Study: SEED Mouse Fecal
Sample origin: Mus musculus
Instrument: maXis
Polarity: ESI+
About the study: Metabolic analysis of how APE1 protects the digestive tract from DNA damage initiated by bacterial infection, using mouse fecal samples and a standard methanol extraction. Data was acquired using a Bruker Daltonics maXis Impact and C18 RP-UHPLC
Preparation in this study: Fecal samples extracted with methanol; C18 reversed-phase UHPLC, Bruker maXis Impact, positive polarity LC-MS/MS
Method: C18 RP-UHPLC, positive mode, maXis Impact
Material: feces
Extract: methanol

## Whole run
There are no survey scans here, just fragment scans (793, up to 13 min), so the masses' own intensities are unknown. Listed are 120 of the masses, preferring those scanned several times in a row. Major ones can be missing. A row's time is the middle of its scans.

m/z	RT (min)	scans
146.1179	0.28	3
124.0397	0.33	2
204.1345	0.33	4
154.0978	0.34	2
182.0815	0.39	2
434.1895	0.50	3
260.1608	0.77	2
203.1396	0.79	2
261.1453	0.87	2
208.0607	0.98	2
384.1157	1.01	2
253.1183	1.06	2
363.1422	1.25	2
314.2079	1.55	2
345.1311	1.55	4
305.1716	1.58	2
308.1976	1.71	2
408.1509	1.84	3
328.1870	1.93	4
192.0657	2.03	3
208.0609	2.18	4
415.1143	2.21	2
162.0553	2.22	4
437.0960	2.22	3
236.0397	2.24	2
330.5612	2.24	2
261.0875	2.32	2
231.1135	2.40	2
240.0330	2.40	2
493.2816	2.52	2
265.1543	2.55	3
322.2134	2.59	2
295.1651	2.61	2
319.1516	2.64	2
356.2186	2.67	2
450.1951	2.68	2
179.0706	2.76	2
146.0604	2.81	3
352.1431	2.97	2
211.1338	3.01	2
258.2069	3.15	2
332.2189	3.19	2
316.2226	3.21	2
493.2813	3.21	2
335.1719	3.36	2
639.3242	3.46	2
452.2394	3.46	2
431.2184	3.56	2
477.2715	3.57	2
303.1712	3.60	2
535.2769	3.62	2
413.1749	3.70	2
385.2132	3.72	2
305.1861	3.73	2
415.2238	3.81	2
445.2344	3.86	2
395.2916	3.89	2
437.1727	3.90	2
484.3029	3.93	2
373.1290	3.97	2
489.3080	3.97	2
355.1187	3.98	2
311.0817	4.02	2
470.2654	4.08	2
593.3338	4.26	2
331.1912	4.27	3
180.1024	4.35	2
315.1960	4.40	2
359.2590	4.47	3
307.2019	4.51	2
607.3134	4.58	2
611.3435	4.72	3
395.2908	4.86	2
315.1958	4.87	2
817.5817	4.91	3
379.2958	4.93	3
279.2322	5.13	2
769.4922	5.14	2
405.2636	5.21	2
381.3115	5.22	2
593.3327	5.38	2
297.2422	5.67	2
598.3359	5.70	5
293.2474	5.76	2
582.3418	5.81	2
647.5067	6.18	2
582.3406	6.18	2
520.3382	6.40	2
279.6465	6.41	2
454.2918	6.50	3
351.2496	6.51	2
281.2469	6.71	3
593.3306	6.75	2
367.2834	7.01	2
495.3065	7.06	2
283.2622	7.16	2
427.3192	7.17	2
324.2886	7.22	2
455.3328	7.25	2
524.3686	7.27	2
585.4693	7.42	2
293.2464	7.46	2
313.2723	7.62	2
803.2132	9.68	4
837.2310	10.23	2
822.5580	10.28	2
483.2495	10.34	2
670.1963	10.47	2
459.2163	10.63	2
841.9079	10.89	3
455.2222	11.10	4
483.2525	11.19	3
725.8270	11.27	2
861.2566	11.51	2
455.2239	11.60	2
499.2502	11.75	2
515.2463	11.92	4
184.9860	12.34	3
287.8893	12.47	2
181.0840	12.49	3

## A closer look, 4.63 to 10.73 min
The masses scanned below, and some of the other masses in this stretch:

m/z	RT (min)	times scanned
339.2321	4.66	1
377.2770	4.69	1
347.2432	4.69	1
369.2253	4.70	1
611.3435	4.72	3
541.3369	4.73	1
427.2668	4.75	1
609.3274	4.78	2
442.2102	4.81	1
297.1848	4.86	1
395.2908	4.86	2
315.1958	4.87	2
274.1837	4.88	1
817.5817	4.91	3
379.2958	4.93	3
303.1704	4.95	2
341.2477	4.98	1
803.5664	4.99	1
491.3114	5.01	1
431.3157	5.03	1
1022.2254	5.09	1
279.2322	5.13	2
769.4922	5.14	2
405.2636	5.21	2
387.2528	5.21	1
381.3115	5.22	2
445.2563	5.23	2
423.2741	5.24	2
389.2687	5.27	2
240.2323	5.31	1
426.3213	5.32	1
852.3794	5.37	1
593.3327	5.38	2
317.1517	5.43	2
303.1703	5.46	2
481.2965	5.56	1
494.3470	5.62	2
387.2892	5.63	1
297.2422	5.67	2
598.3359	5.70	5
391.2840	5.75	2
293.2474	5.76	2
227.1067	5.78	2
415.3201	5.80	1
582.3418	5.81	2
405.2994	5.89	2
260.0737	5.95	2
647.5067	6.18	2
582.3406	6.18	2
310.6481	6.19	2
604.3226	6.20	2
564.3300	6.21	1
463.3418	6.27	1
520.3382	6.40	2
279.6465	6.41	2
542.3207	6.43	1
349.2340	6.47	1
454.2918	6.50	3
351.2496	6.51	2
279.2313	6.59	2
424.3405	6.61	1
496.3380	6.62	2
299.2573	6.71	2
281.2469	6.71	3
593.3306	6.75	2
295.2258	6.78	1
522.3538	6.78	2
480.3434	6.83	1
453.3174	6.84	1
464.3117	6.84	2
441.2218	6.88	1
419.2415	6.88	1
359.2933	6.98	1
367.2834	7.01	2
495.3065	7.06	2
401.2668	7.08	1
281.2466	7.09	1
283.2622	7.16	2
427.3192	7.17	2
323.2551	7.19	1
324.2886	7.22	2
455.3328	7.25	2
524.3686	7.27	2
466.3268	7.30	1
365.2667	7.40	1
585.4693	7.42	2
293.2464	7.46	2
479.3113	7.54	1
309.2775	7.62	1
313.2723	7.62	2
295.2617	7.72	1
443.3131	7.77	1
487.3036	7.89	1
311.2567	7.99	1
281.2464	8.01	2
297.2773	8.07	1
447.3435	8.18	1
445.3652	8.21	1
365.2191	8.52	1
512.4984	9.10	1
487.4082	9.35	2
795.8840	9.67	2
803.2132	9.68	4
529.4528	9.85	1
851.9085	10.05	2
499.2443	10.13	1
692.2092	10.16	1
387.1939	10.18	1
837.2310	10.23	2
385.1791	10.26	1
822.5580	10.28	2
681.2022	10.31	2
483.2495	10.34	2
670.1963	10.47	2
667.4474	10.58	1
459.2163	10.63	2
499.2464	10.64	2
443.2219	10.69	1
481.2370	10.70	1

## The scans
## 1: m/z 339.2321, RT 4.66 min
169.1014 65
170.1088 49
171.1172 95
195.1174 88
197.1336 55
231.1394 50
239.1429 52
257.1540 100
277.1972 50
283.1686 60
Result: Composition C23H31O2+; not identified further. Confidence 0.93.
Peaks:
- 169.1014 C13H13+ (loss of C10H18O2)
- 171.1172 C13H15+ (loss of C10H16O2)
- 195.1174 C15H15+ (loss of C8H16O2)
- 197.1336 C15H17+ (loss of C8H14O2)
- 231.1394 C15H19O2+ (loss of C8H12)
- 239.1429 C17H19O+ (loss of C6H12O)
- 257.1540 C17H21O2+ (loss of C6H10)
- 277.1972 C21H25+ (loss of C2H6O2)
- 283.1686 C19H23O2+ (loss of C4H8)

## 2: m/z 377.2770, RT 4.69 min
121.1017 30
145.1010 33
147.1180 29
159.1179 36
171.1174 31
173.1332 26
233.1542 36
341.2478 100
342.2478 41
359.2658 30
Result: Ion formula probably C22H37N2O3+. This scan alone may not settle the call. Confidence 0.72.
Peaks:
- 121.1017 C9H13+
- 145.1010 C11H13+
- 147.1180 C11H15+
- 159.1179 C12H15+
- 171.1174 C13H15+
- 173.1332 C13H17+
- 233.1542 C15H21O2+ (loss of C7H16N2O)
- 359.2658 C22H35N2O2+ (loss of H2O)

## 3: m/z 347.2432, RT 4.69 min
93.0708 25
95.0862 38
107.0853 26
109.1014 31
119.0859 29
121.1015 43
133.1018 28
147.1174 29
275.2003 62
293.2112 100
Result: Ion C18H35O6+, likely [M+H]+ of C18H34O6; structure open. Confidence 0.98. Likely class: Fatty Acyls.
Peaks:
- 93.0708 C7H9+
- 95.0862 C7H11+
- 107.0853 C8H11+
- 109.1014 C8H13+
- 119.0859 C9H11+
- 121.1015 C9H13+
- 133.1018 C10H13+
- 147.1174 C11H15+
- 275.2003 C18H27O2+
- 293.2112 C18H29O3+ (loss of 3 H2O)

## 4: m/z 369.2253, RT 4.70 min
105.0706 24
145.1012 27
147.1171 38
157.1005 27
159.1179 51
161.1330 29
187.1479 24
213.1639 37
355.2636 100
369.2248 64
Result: Appears at about the same time as scan 3, and the two masses fit one molecule, C18H34O6, as [M+H]+ there and [M+Na]+ here. From this scan alone: Ion formula probably C20H33O6+. Another ion of the same compound would help confirm this. Confidence 0.81.
Peaks:
- 105.0706 C8H9+
- 145.1012 C11H13+
- 147.1171 C11H15+
- 157.1005 C12H13+
- 159.1179 C12H15+
- 161.1330 C12H17+
- 187.1479 C14H19+ (loss of C6H14O6)
- 369.2248 C20H33O6+ precursor

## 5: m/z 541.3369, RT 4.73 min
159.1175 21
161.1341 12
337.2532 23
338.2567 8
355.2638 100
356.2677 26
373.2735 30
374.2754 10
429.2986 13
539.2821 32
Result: Ion formula probably C29H49O9+. Much of the strong signal is not assigned to this ion.

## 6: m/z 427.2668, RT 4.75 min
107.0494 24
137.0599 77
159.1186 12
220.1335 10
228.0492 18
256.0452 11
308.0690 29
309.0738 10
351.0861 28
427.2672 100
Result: No confident formula. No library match.

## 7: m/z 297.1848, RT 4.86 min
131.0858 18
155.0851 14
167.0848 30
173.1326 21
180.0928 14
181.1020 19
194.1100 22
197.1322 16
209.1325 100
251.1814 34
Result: [M+H]+ of C20H24O2; a weak lead is CC(C)c1ccc2c(c1)CCC1C3=C(CCC21C)C(=O)OC3 or something close to it. Confidence 0.52.
Possible structures for C20H24O2 [M+H]+ (probability):
- CC(C)c1ccc2c(c1)CCC1C3=C(CCC21C)C(=O)OC3 44%
- something else 56%
Peaks:
- 131.0858 C10H11+ (loss of C10H14O2)
- 155.0851 C12H11+ (loss of C8H14O2)
- 167.0848 C13H11+ (loss of C7H14O2)
- 173.1326 C13H17+ (loss of C7H8O2)
- 181.1020 C14H13+ (loss of C6H12O2)
- 197.1322 C15H17+ (loss of C5H8O2)
- 209.1325 C16H17+ (loss of C4H8O2)
- 251.1814 C19H23+ (loss of CH2O2)

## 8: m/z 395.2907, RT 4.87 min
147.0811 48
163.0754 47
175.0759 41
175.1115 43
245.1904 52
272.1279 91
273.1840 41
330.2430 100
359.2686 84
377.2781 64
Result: Ion C22H39N2O4+, likely [M+H]+ of C22H38N2O4; structure open. This scan alone may not settle the call. Confidence 0.74.
Peaks:
- 147.0811 C10H11O+
- 163.0754 C10H11O2+
- 175.0759 C11H11O2+
- 175.1115 C12H15O+
- 245.1904 C17H25O+ (loss of C5H14N2O3)
- 273.1840 C13H25N2O4+ (loss of C9H14)
- 330.2430 C21H32NO2+
- 359.2686 C22H35N2O2+ (loss of 2 H2O)
- 377.2781 C22H37N2O3+ (loss of H2O)

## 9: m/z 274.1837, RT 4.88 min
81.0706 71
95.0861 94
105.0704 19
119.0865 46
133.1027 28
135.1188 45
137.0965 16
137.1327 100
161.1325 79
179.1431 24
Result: Ion formula probably C14H28NO2S+. Confidence 0.71.
Peaks:
- 81.0706 C6H9+ (loss of C8H19NO2S)
- 95.0861 C7H11+ (loss of C7H17NO2S)
- 105.0704 C8H9+
- 119.0865 C9H11+
- 133.1027 C10H13+
- 135.1188 C10H15+
- 137.0965 C9H13O+
- 137.1327 C10H17+ (loss of C4H11NO2S)
- 161.1325 C12H17+
- 179.1431 C12H19O+

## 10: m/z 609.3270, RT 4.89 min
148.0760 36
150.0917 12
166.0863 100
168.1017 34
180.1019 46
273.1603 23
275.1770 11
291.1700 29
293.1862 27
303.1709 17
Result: Ion C33H45N4O7+, likely [M+H]+ of C33H44N4O7; structure open. Confidence 0.85.
Possible structures for C33H44N4O7 [M+H]+ (probability):
- CCC1=C(C)C(Cc2[nH]c(Cc3[nH]c(CC4NC(=O)C(C)=C4CCO)c(C)c3CCC(=O)O)c(CCC(=O)O)c2C)NC1=O 10%
- something else 90%
Peaks:
- 148.0760 C9H10NO+
- 150.0917 C9H12NO+
- 166.0863 C9H12NO2+
- 168.1017 C9H14NO2+
- 180.1019 C10H14NO2+
- 273.1603 C16H21N2O2+
- 293.1862 C16H25N2O3+
- 303.1709 C17H23N2O3+

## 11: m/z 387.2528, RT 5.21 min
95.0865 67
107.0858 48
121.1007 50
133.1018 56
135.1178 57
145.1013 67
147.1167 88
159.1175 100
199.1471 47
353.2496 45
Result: Composition C24H35O4+; not identified further. Confidence 1.00.
Peaks:
- 95.0865 C7H11+
- 107.0858 C8H11+
- 121.1007 C9H13+
- 133.1018 C10H13+
- 135.1178 C10H15+
- 145.1013 C11H13+
- 147.1167 C11H15+
- 159.1175 C12H15+
- 199.1471 C15H19+ (loss of C9H16O4)

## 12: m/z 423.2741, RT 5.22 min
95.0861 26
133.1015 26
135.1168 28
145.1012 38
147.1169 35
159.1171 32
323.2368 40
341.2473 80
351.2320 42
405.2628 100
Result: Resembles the [M+H]+ spectrum of 12-Ketolithocholic acid (CC(CCC(=O)O)C1CCC2C3CCC4CC(O)CCC4(C)C3CC(=O)C12C, m/z 391.2843); the precursor differs by +O2. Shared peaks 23, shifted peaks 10. Formula C24H38O6, [M+H]+. The formula is firmer than the structure.
Peaks:
- 95.0861 C7H11+
- 133.1015 C10H13+
- 135.1168 C10H15+
- 145.1012 C11H13+
- 147.1169 C11H15+
- 159.1171 C12H15+
- 341.2473 C23H33O2+
- 351.2320 C24H31O2+
- 405.2628 C24H37O5+ (loss of H2O)

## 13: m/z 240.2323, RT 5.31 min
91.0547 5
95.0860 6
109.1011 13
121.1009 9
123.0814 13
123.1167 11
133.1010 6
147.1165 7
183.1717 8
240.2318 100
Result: Ion formula probably C15H30NO+. Confidence 0.62.
Peaks:
- 91.0547 C7H7+
- 95.0860 C7H11+ (loss of C8H19NO)
- 109.1011 C8H13+ (loss of C7H17NO)
- 121.1009 C9H13+
- 123.0814 C8H11O+
- 123.1167 C9H15+ (loss of C6H15NO)
- 240.2318 C15H30NO+ precursor

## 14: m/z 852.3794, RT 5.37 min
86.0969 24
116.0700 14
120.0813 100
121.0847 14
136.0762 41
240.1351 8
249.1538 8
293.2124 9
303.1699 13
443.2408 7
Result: Small ions: 116.0700 C5H10NO2+, 86.0969 C5H12N+. Often a marker: 86.0969 (leucine or isoleucine immonium); isomers are possible. No confident formula. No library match.

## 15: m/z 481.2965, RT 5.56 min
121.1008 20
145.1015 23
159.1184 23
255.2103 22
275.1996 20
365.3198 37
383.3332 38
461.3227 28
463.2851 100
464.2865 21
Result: Ion C27H45O5S+, likely [M+H-2H2O]+ of C27H48O7S; structure open. Confidence 0.82. Likely class: Steroids and steroid derivatives. This scan alone may not settle the call.
Peaks:
- 121.1008 C9H13+
- 145.1015 C11H13+
- 159.1184 C12H15+
- 255.2103 C19H27+
- 275.1996 C18H27O2+
- 365.3198 C24H45S+ (loss of C3O5)
- 383.3332 C27H43O+ (loss of H2O4S)
- 463.2851 C27H43O4S+ (loss of H2O)

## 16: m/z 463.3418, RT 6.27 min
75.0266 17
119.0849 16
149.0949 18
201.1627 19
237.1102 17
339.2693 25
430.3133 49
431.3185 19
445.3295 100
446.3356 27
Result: Ion formula probably C28H47O5+. Confidence 0.76.
Peaks:
- 119.0849 C9H11+
- 149.0949 C10H13O+
- 201.1627 C15H21+
- 237.1102 C13H17O4+
- 445.3295 C28H45O4+ (loss of H2O)

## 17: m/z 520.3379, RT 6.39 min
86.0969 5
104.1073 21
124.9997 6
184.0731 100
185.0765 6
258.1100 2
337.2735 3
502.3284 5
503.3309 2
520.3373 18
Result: Fragments are those of a lysophosphatidylcholine. Mass fits LPC 18:2, C26H50NO7P, as [M+H]+.
Peaks:
- 86.0969 C5H12N+
- 104.1073 C5H14NO+
- 124.9997 C2H6O4P+
- 184.0731 C5H15NO4P+
- 502.3284 C26H49NO6P+ (loss of H2O)
- 520.3373 C26H51NO7P+ precursor

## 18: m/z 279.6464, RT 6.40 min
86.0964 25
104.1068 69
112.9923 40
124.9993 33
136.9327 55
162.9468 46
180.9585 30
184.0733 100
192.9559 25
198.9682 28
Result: No confident formula. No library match.

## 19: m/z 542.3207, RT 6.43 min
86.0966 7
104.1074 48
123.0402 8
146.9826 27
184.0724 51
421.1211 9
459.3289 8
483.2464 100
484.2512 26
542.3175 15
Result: Appears at about the same time as scan 17, and together they fit one molecule, C26H50NO7P, as [M+H]+ there and [M+Na]+ here. Likely the lipid LPC 18:2 (C26H50NO7P, [M+Na]+). Confidence 0.76.
Peaks:
- 86.0966 C5H12N+
- 104.1074 C5H14NO+
- 123.0402 C5H8NaO2+
- 483.2464 C23H41NaO7P+ (loss of C3H9N)
- 542.3175 C26H50NNaO7P+ precursor

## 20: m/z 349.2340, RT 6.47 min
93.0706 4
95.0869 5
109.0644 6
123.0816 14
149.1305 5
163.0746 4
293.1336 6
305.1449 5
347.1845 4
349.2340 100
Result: Ion formula probably C21H33O4+. This scan alone may not settle the call. Confidence 0.68.
Possible structures for C21H32O4 [M+H]+ (probability):
- Alfadolone, CC12CC(=O)C3C(CCC4CC(O)CCC43C)C1CCC2C(=O)CO 9%
- 5beta-dihydrocorticosterone, CC12CC(O)C3C(CCC4CC(=O)CCC43C)C1CCC2C(=O)CO 5%
- CC12CCC(=O)C=C1CCC1C2CCC2(C)C(CC(O)(O)O)CCC12 3%
- something else 83%
Peaks:
- 93.0706 C7H9+
- 95.0869 C7H11+
- 109.0644 C7H9O+
- 123.0816 C8H11O+
- 163.0746 C10H11O2+ (loss of C11H22O2)
- 349.2340 C21H33O4+ precursor

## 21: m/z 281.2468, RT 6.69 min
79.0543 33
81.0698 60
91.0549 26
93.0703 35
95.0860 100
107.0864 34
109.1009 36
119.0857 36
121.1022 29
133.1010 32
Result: A weak lead: FA 18:1;O, C18H34O3, [M+H-H2O]+. Confidence 0.56.
Peaks:
- 79.0543 C6H7+
- 81.0698 C6H9+
- 91.0549 C7H7+
- 93.0703 C7H9+ (loss of C11H24O2)
- 95.0860 C7H11+ (loss of C11H22O2)
- 107.0864 C8H11+ (loss of C10H22O2)
- 109.1009 C8H13+ (loss of C10H20O2)
- 119.0857 C9H11+
- 121.1022 C9H13+ (loss of C9H20O2)
- 133.1010 C10H13+

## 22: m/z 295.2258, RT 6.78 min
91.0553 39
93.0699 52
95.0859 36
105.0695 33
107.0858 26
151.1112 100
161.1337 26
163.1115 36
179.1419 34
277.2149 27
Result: A weak lead: FA 18:3;O, C18H30O3, [M+H]+. Confidence 0.68.
Peaks:
- 91.0553 C7H7+
- 93.0699 C7H9+
- 95.0859 C7H11+
- 105.0695 C8H9+ (loss of C10H22O3)
- 107.0858 C8H11+ (loss of C10H20O3)
- 151.1112 C10H15O+ (loss of C8H16O2)
- 161.1337 C12H17+ (loss of C6H14O3)
- 163.1115 C11H15O+ (loss of C7H16O2)
- 179.1419 C12H19O+ (loss of C6H12O2)
- 277.2149 C18H29O2+ (loss of H2O)

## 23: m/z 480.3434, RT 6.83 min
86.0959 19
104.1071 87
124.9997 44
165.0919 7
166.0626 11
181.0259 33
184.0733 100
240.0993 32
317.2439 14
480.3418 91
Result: Ion C24H51NO6P+, likely [M+H]+ of C24H50NO6P; structure open. Confidence 0.97. Likely class: Glycerophospholipids.
Peaks:
- 86.0959 C5H12N+
- 104.1071 C5H14NO+
- 124.9997 C2H6O4P+
- 165.0919 C10H13O2+
- 166.0626 C5H13NO3P+
- 181.0259 C5H10O5P+
- 184.0733 C5H15NO4P+
- 240.0993 C8H19NO5P+
- 480.3418 C24H51NO6P+ precursor

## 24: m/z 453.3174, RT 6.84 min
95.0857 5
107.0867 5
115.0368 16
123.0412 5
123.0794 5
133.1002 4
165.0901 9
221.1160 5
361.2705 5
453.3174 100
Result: Ion formula probably C24H46NaO6+. This scan alone may not settle the call. Confidence 0.78.
Possible structures for C24H46O6 [M+Na]+ (probability):
- Sorbitan stearate, CCCCCCCCCCCCCCCCCC(=O)OCC(O)C1OCC(O)C1O 20%
- something else 80%
Peaks:
- 95.0857 C7H11+
- 107.0867 C8H11+
- 115.0368 C3H8NaO3+
- 123.0412 C5H8NaO2+
- 453.3174 C24H46NaO6+ precursor

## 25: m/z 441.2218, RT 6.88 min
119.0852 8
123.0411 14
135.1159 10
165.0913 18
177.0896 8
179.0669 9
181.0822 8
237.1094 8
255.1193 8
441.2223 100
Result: Ion formula probably C24H34NaO6+. This scan alone may not settle the call. Confidence 0.87.
Peaks:
- 123.0411 C5H8NaO2+
- 165.0913 C10H13O2+
- 179.0669 C8H12NaO3+
- 181.0822 C8H14NaO3+
- 237.1094 C11H18NaO4+
- 255.1193 C11H20NaO5+ (loss of C13H14O)
- 441.2223 C24H34NaO6+ precursor

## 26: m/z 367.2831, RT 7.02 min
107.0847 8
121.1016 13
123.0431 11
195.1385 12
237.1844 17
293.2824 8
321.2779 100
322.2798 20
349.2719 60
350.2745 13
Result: Ion C22H39O4+, likely [M+H]+ of C22H38O4; structure open. Confidence 0.93.
Peaks:
- 107.0847 C8H11+
- 121.1016 C9H13+
- 123.0431 C7H7O2+
- 195.1385 C12H19O2+ (loss of C10H20O2)
- 237.1844 C15H25O2+ (loss of C7H14O2)
- 293.2824 C20H37O+ (loss of C2H2O3)
- 321.2779 C21H37O2+ (loss of CH2O2)
- 349.2719 C22H37O3+ (loss of H2O)

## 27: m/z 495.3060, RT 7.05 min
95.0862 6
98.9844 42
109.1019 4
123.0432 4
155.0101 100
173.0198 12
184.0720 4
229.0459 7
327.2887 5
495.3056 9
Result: Ion C24H48O8P+, likely [M+H]+ of C24H47O8P; structure open. Confidence 0.94. Likely class: Glycerophospholipids.
Peaks:
- 95.0862 C7H11+
- 98.9844 H4O4P+
- 109.1019 C8H13+
- 155.0101 C3H8O5P+
- 173.0198 C3H10O6P+
- 229.0459 C6H14O7P+
- 327.2887 C20H39O3+ (loss of C4H9O5P)
- 495.3056 C24H48O8P+ precursor

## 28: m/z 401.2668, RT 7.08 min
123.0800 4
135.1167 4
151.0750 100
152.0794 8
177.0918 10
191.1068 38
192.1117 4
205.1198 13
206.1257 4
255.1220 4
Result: [M+H]+ of C25H36O4; best candidate, uncertain: 11'-carboxy-gamma-tocotrienol, CC(=CCCC1(C)CCc2cc(O)c(C)c(C)c2O1)CCC=C(C)CCC(=O)O. Confidence 0.56. Likely class: Prenol lipids.
Possible structures for C25H36O4 [M+H]+ (probability):
- 11'-carboxy-gamma-tocotrienol, CC(=CCCC1(C)CCc2cc(O)c(C)c(C)c2O1)CCC=C(C)CCC(=O)O 56%
- something else 44%
Peaks:
- 135.1167 C10H15+
- 151.0750 C9H11O2+
- 177.0918 C11H13O2+
- 191.1068 C12H15O2+

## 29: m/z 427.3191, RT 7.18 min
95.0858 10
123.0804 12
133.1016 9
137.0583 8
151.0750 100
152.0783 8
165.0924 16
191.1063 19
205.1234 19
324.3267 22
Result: Composition C28H43O3+; not identified further. This scan alone may not settle the call. Confidence 0.94.
Peaks:
- 95.0858 C7H11+
- 123.0804 C8H11O+
- 133.1016 C10H13+
- 137.0583 C8H9O2+
- 151.0750 C9H11O2+
- 165.0924 C10H13O2+
- 191.1063 C12H15O2+
- 205.1234 C13H17O2+

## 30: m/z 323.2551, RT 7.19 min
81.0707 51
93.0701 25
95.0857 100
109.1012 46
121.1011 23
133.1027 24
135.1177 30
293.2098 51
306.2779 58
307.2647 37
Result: Ion formula probably C18H36NaO3+. This scan alone may not settle the call. Confidence 0.83.
Possible structures for C18H36O3 [M+Na]+ (probability):
- 10(S)-Hydroxyoctadecanoic acid, CCCCCCCCC(O)CCCCCCCCC(=O)O 5%
- 18-hydroxyoctadecanoic acid, O=C(O)CCCCCCCCCCCCCCCCCO 3%
- 8-hydroxyoctadecanoic acid, CCCCCCCCCCC(O)CCCCCCC(=O)O 3%
- 9-hydroxy-octadecanoate, CCCCCCCCCC(O)CCCCCCCC(=O)O 3%
- something else 86%
Peaks:
- 81.0707 C6H9+
- 93.0701 C7H9+
- 95.0857 C7H11+
- 109.1012 C8H13+
- 121.1011 C9H13+
- 133.1027 C10H13+
- 135.1177 C10H15+
- 293.2098 C16H30NaO3+ (loss of C2H6)

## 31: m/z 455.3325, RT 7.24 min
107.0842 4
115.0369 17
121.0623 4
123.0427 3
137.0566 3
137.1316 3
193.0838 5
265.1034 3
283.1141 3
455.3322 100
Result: Ion formula probably C24H48NaO6+. This scan alone may not settle the call. Confidence 0.77.
Peaks:
- 115.0369 C3H8NaO3+
- 121.0623 C6H10NaO+
- 137.0566 C6H10NaO2+
- 455.3322 C24H48NaO6+ precursor

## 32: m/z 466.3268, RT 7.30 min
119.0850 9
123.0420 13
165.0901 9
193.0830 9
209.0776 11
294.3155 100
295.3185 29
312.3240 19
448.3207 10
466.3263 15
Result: A weak lead: LPE O-18:1, C23H48NO6P, [M+H]+. Confidence 0.63.
Peaks:
- 119.0850 C9H11+
- 165.0901 C10H13O2+
- 294.3155 C20H40N+ (loss of C3H9O6P)
- 312.3240 C20H42NO+ (loss of C3H7O5P)
- 448.3207 C23H47NO5P+ (loss of H2O)
- 466.3263 C23H49NO6P+ precursor

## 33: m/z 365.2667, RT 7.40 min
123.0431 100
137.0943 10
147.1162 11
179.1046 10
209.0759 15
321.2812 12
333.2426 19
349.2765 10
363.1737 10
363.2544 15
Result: Ion formula probably C22H37O4+. This scan alone may not settle the call. Confidence 0.89.
Peaks:
- 123.0431 C7H7O2+
- 147.1162 C11H15+
- 321.2812 C21H37O2+ (loss of CO2)
- 333.2426 C21H33O3+ (loss of CH4O)

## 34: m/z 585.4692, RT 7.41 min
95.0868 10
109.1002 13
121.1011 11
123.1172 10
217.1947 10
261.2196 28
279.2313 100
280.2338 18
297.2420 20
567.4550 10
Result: Ion formula probably C34H65O7+.
Peaks:
- 95.0868 C7H11+
- 109.1002 C8H13+
- 121.1011 C9H13+
- 123.1172 C9H15+
- 217.1947 C16H25+
- 261.2196 C18H29O+
- 279.2313 C18H31O2+
- 297.2420 C18H33O3+

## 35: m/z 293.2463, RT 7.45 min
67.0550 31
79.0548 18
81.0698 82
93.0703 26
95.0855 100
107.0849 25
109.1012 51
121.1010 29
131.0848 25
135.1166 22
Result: A weak lead: FA 18:3 methyl ester, C19H32O2, [M+H]+. Confidence 0.83.
Peaks:
- 67.0550 C5H7+
- 79.0548 C6H7+
- 81.0698 C6H9+
- 93.0703 C7H9+
- 95.0855 C7H11+ (loss of C12H22O2)
- 107.0849 C8H11+ (loss of C11H22O2)
- 109.1012 C8H13+ (loss of C11H20O2)
- 121.1010 C9H13+ (loss of C10H20O2)
- 131.0848 C10H11+
- 135.1166 C10H15+ (loss of C9H18O2)

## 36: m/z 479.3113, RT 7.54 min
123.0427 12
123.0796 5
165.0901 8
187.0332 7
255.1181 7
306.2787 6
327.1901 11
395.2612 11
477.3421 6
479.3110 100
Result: Ranked ion formulas (unconfirmed): C26H43N2O6+ 0.46. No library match.

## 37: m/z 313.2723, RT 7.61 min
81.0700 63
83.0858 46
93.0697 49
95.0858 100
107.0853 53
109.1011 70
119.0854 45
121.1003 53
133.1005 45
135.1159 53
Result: A weak lead: FA 18:1;O methyl ester, C19H36O3, [M+H]+. This scan alone may not settle the call. Confidence 0.56.
Peaks:
- 81.0700 C6H9+
- 83.0858 C6H11+
- 93.0697 C7H9+
- 95.0858 C7H11+
- 107.0853 C8H11+
- 109.1011 C8H13+
- 119.0854 C9H11+
- 121.1003 C9H13+
- 133.1005 C10H13+
- 135.1159 C10H15+

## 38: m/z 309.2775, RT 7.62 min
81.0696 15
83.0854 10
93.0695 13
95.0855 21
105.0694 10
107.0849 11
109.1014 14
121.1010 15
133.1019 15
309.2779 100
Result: Ion formula probably C20H37O2+. This scan alone may not settle the call. Confidence 0.76.
Peaks:
- 81.0696 C6H9+
- 83.0854 C6H11+
- 93.0695 C7H9+
- 95.0855 C7H11+
- 105.0694 C8H9+
- 107.0849 C8H11+
- 109.1014 C8H13+
- 121.1010 C9H13+ (loss of C11H24O2)
- 133.1019 C10H13+
- 309.2779 C20H37O2+ precursor

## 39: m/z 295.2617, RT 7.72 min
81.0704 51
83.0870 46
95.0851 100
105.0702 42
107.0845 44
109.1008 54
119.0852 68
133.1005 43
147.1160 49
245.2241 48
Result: Ion C19H35O2+, likely [M+H]+ of C19H34O2; structure open. Confidence 0.84. Likely class: Fatty Acyls.
Peaks:
- 81.0704 C6H9+
- 83.0870 C6H11+
- 95.0851 C7H11+
- 105.0702 C8H9+
- 107.0845 C8H11+ (loss of C11H24O2)
- 109.1008 C8H13+ (loss of C11H22O2)
- 119.0852 C9H11+
- 133.1005 C10H13+
- 147.1160 C11H15+
- 245.2241 C18H29+

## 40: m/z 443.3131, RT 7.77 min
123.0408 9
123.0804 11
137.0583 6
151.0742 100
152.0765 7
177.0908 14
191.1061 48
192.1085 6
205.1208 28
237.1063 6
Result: [M+H]+ of C28H42O4; a weak lead is CC(=CCCC1(C)CCc2c(C)c(O)cc(C)c2O1)CCC=C(C)CCCC(C)C(=O)O or something close to it. Confidence 0.51. Likely class: Prenol lipids.
Possible structures for C28H42O4 [M+H]+ (probability):
- CC(=CCCC1(C)CCc2c(C)c(O)cc(C)c2O1)CCC=C(C)CCCC(C)C(=O)O 8%
- COc1cc(C)c2c(c1)CCC(C)(CCC=C(C)CCC=C(C)CCCC(C)C(=O)O)O2 8%
- CC(=CCCC1(C)CCc2cc(O)c(C)c(C)c2O1)CCC=C(C)CCCC(C)C(=O)O (in silico) 7%
- COC(=O)C(C)CCCC(C)=CCCC(C)=CCCC1(C)CCc2cc(O)cc(C)c2O1 4%
- something else 73%
Peaks:
- 123.0804 C8H11O+
- 137.0583 C8H9O2+
- 151.0742 C9H11O2+
- 177.0908 C11H13O2+
- 191.1061 C12H15O2+
- 205.1208 C13H17O2+

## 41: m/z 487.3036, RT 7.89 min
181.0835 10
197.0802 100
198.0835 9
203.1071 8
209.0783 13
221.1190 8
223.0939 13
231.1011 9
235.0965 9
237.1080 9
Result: Ion formula probably C29H43O6+. Confidence 0.75.
Peaks:
- 197.0802 C10H13O4+
- 203.1071 C13H15O2+
- 221.1190 C13H17O3+
- 231.1011 C14H15O3+
- 235.0965 C13H15O4+

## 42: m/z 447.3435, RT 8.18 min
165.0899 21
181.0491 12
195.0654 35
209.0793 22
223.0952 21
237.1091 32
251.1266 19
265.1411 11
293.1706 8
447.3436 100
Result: Composition C28H47O4+; not identified further. Confidence 0.93.
Peaks:
- 165.0899 C10H13O2+
- 181.0491 C9H9O4+
- 195.0654 C10H11O4+
- 209.0793 C11H13O4+
- 223.0952 C12H15O4+
- 251.1266 C14H19O4+ (loss of C14H28)
- 265.1411 C15H21O4+ (loss of C13H26)
- 447.3436 C28H47O4+ precursor

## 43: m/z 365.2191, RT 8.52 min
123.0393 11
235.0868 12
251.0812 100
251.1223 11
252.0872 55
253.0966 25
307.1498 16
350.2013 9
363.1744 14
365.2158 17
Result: Ion C23H29N2O2+, likely [M+H]+ of C23H28N2O2; structure open. This scan alone may not settle the call. Confidence 0.78.
Possible structures for C23H28N2O2 [M+H]+ (probability):
- 1-(methylamino)-4-(octylamino)anthracene-9,10-dione, CCCCCCCCNc1ccc(NC)c2c1C(=O)c1ccccc1C2=O 26%
- 1-(2-ethylhexylamino)-4-(methylamino)anthracene-9,10-dione, CCCCC(CC)CNc1ccc(NC)c2c1C(=O)c1ccccc1C2=O 14%
- something else 60%
Peaks:
- 235.0868 C15H11N2O+ (loss of C8H18O)
- 251.0812 C15H11N2O2+ (loss of C8H18)
- 253.0966 C15H13N2O2+ (loss of C8H16)

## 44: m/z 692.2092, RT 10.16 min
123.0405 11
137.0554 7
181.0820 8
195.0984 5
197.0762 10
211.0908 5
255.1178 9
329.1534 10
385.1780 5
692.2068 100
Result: No confident formula. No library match.

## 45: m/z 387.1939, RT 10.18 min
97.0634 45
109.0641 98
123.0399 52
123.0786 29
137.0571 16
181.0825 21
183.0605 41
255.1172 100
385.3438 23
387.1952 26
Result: Ranked ion formulas (unconfirmed): C18H31N2O5S+ 0.13. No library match.

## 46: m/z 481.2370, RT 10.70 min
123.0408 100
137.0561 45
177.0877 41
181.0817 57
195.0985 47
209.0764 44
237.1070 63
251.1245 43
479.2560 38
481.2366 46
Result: No confident formula. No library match.

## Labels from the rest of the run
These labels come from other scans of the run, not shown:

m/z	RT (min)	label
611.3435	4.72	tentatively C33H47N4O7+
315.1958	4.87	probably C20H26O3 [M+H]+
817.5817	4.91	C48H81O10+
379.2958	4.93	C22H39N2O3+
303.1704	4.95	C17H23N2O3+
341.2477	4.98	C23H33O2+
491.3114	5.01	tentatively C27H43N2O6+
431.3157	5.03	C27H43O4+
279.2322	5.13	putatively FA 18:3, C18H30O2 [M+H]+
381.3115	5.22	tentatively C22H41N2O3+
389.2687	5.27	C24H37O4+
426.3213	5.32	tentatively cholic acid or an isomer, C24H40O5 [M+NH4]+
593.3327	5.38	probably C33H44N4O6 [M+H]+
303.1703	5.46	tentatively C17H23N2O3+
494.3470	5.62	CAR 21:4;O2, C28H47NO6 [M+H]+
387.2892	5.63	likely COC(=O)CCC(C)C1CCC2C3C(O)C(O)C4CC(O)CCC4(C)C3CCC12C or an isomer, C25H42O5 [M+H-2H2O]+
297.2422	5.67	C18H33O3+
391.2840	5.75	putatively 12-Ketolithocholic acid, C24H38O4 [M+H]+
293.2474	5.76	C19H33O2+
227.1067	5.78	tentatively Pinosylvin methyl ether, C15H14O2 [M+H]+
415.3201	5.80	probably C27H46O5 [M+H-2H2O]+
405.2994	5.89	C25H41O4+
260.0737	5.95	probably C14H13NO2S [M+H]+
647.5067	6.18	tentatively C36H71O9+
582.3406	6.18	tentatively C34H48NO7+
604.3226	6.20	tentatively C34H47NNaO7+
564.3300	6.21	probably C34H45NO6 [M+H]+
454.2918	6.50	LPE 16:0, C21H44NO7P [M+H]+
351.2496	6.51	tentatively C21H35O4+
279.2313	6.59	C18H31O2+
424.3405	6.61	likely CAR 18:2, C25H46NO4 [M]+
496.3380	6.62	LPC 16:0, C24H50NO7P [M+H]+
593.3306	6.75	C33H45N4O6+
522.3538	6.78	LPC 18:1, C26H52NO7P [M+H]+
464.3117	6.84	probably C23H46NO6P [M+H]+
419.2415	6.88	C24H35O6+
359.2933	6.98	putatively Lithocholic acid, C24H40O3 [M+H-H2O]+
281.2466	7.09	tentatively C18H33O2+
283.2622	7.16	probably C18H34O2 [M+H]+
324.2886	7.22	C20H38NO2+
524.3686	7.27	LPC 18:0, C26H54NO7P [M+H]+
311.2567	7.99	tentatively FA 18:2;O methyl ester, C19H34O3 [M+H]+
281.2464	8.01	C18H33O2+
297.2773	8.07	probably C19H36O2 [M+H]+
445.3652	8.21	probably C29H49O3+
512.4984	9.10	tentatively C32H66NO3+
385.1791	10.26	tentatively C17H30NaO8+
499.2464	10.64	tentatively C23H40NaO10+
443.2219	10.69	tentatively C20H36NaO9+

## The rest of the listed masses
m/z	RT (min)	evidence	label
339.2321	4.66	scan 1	C23H31O2+
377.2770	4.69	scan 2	tentatively C22H37N2O3+
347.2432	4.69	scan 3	probably C18H34O6 [M+H]+
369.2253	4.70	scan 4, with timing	tentatively C20H33O6+, though it may just be [M+Na]+ of the molecule that gives 347.2432 (C18H34O6)
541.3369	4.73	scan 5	tentatively C29H49O9+ (the spectrum may be mixed)
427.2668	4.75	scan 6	unlabelled
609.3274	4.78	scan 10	probably C33H44N4O7 [M+H]+
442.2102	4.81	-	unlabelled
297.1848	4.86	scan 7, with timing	tentatively CC(C)c1ccc2c(c1)CCC1C3=C(CCC21C)C(=O)OC3 or an isomer, C20H24O2 [M+H]+, though it may just be [M+H-H2O]+ of the molecule that gives 315.1958 (C20H26O3)
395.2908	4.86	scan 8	probably C22H38N2O4 [M+H]+
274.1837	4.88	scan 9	tentatively C14H28NO2S+
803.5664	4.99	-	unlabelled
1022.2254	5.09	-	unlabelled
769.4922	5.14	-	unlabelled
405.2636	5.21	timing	probably [M+H-H2O]+ of the molecule that gives 423.2741 (C24H38O6)
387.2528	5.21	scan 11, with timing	probably [M+H-2H2O]+ of the molecule that gives 423.2741 (C24H38O6)
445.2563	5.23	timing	probably [M+Na]+ of the molecule that gives 423.2741 (C24H38O6)
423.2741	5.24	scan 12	probably C24H38O6 [M+H]+
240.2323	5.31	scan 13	tentatively C15H30NO+
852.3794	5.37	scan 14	unlabelled
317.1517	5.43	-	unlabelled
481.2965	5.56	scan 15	probably C27H48O7S [M+H-2H2O]+
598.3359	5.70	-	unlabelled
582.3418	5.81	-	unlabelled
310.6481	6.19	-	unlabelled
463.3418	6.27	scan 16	tentatively C28H47O5+
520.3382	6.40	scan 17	LPC 18:2, C26H50NO7P [M+H]+
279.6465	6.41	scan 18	unlabelled
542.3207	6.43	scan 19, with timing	probably [M+Na]+ of the molecule that gives 520.3382 (LPC 18:2)
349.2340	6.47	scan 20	tentatively C21H33O4+
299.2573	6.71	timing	probably [M+H]+ of the molecule that gives 281.2469 (tentatively FA 18:1;O)
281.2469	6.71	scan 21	tentatively FA 18:1;O, C18H34O3 [M+H-H2O]+
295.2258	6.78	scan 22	tentatively FA 18:3;O, C18H30O3 [M+H]+
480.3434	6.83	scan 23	probably C24H50NO6P [M+H]+
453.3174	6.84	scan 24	tentatively C24H46NaO6+
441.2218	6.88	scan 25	tentatively C24H34NaO6+
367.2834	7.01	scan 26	probably C22H38O4 [M+H]+
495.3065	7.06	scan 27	probably C24H47O8P [M+H]+
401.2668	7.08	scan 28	tentatively 11'-carboxy-gamma-tocotrienol, C25H36O4 [M+H]+
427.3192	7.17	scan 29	probably C28H43O3+
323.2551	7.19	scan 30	tentatively C18H36NaO3+
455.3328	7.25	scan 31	tentatively C24H48NaO6+
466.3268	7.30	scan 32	tentatively LPE O-18:1, C23H48NO6P [M+H]+
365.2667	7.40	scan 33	tentatively C22H37O4+
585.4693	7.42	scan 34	tentatively C34H65O7+
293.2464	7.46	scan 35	tentatively FA 18:3 methyl ester, C19H32O2 [M+H]+
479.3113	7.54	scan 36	unlabelled
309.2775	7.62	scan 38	tentatively C20H37O2+
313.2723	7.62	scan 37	tentatively FA 18:1;O methyl ester, C19H36O3 [M+H]+
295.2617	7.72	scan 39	probably C19H34O2 [M+H]+
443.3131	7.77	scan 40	tentatively CC(=CCCC1(C)CCc2c(C)c(O)cc(C)c2O1)CCC=C(C)CCCC(C)C(=O)O or an isomer, C28H42O4 [M+H]+
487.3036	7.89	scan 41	tentatively C29H43O6+
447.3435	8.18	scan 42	C28H47O4+
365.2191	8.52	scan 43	probably C23H28N2O2 [M+H]+
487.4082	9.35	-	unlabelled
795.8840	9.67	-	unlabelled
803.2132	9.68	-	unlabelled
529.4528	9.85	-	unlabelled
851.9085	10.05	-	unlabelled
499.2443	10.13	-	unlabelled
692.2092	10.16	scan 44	unlabelled
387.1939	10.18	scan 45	unlabelled
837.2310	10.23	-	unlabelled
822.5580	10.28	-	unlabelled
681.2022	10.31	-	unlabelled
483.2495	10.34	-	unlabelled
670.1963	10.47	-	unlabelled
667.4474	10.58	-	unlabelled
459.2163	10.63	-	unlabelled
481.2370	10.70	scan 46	unlabelled

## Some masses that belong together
- At 5.24 min, 4 masses probably come from one molecule, C24H38O6: 423.2741 [M+H]+, 445.2563 [M+Na]+, 405.2636 [M+H-H2O]+ and 387.2528 [M+H-2H2O]+.
- At 6.40 min, 2 masses probably come from one molecule, LPC 18:2 (C26H50NO7P): 520.3382 [M+H]+ and 542.3207 [M+Na]+.
- At 6.71 min, 2 masses probably come from one molecule, tentatively FA 18:1;O (C18H34O3): 281.2469 [M+H-H2O]+ and 299.2573 [M+H]+.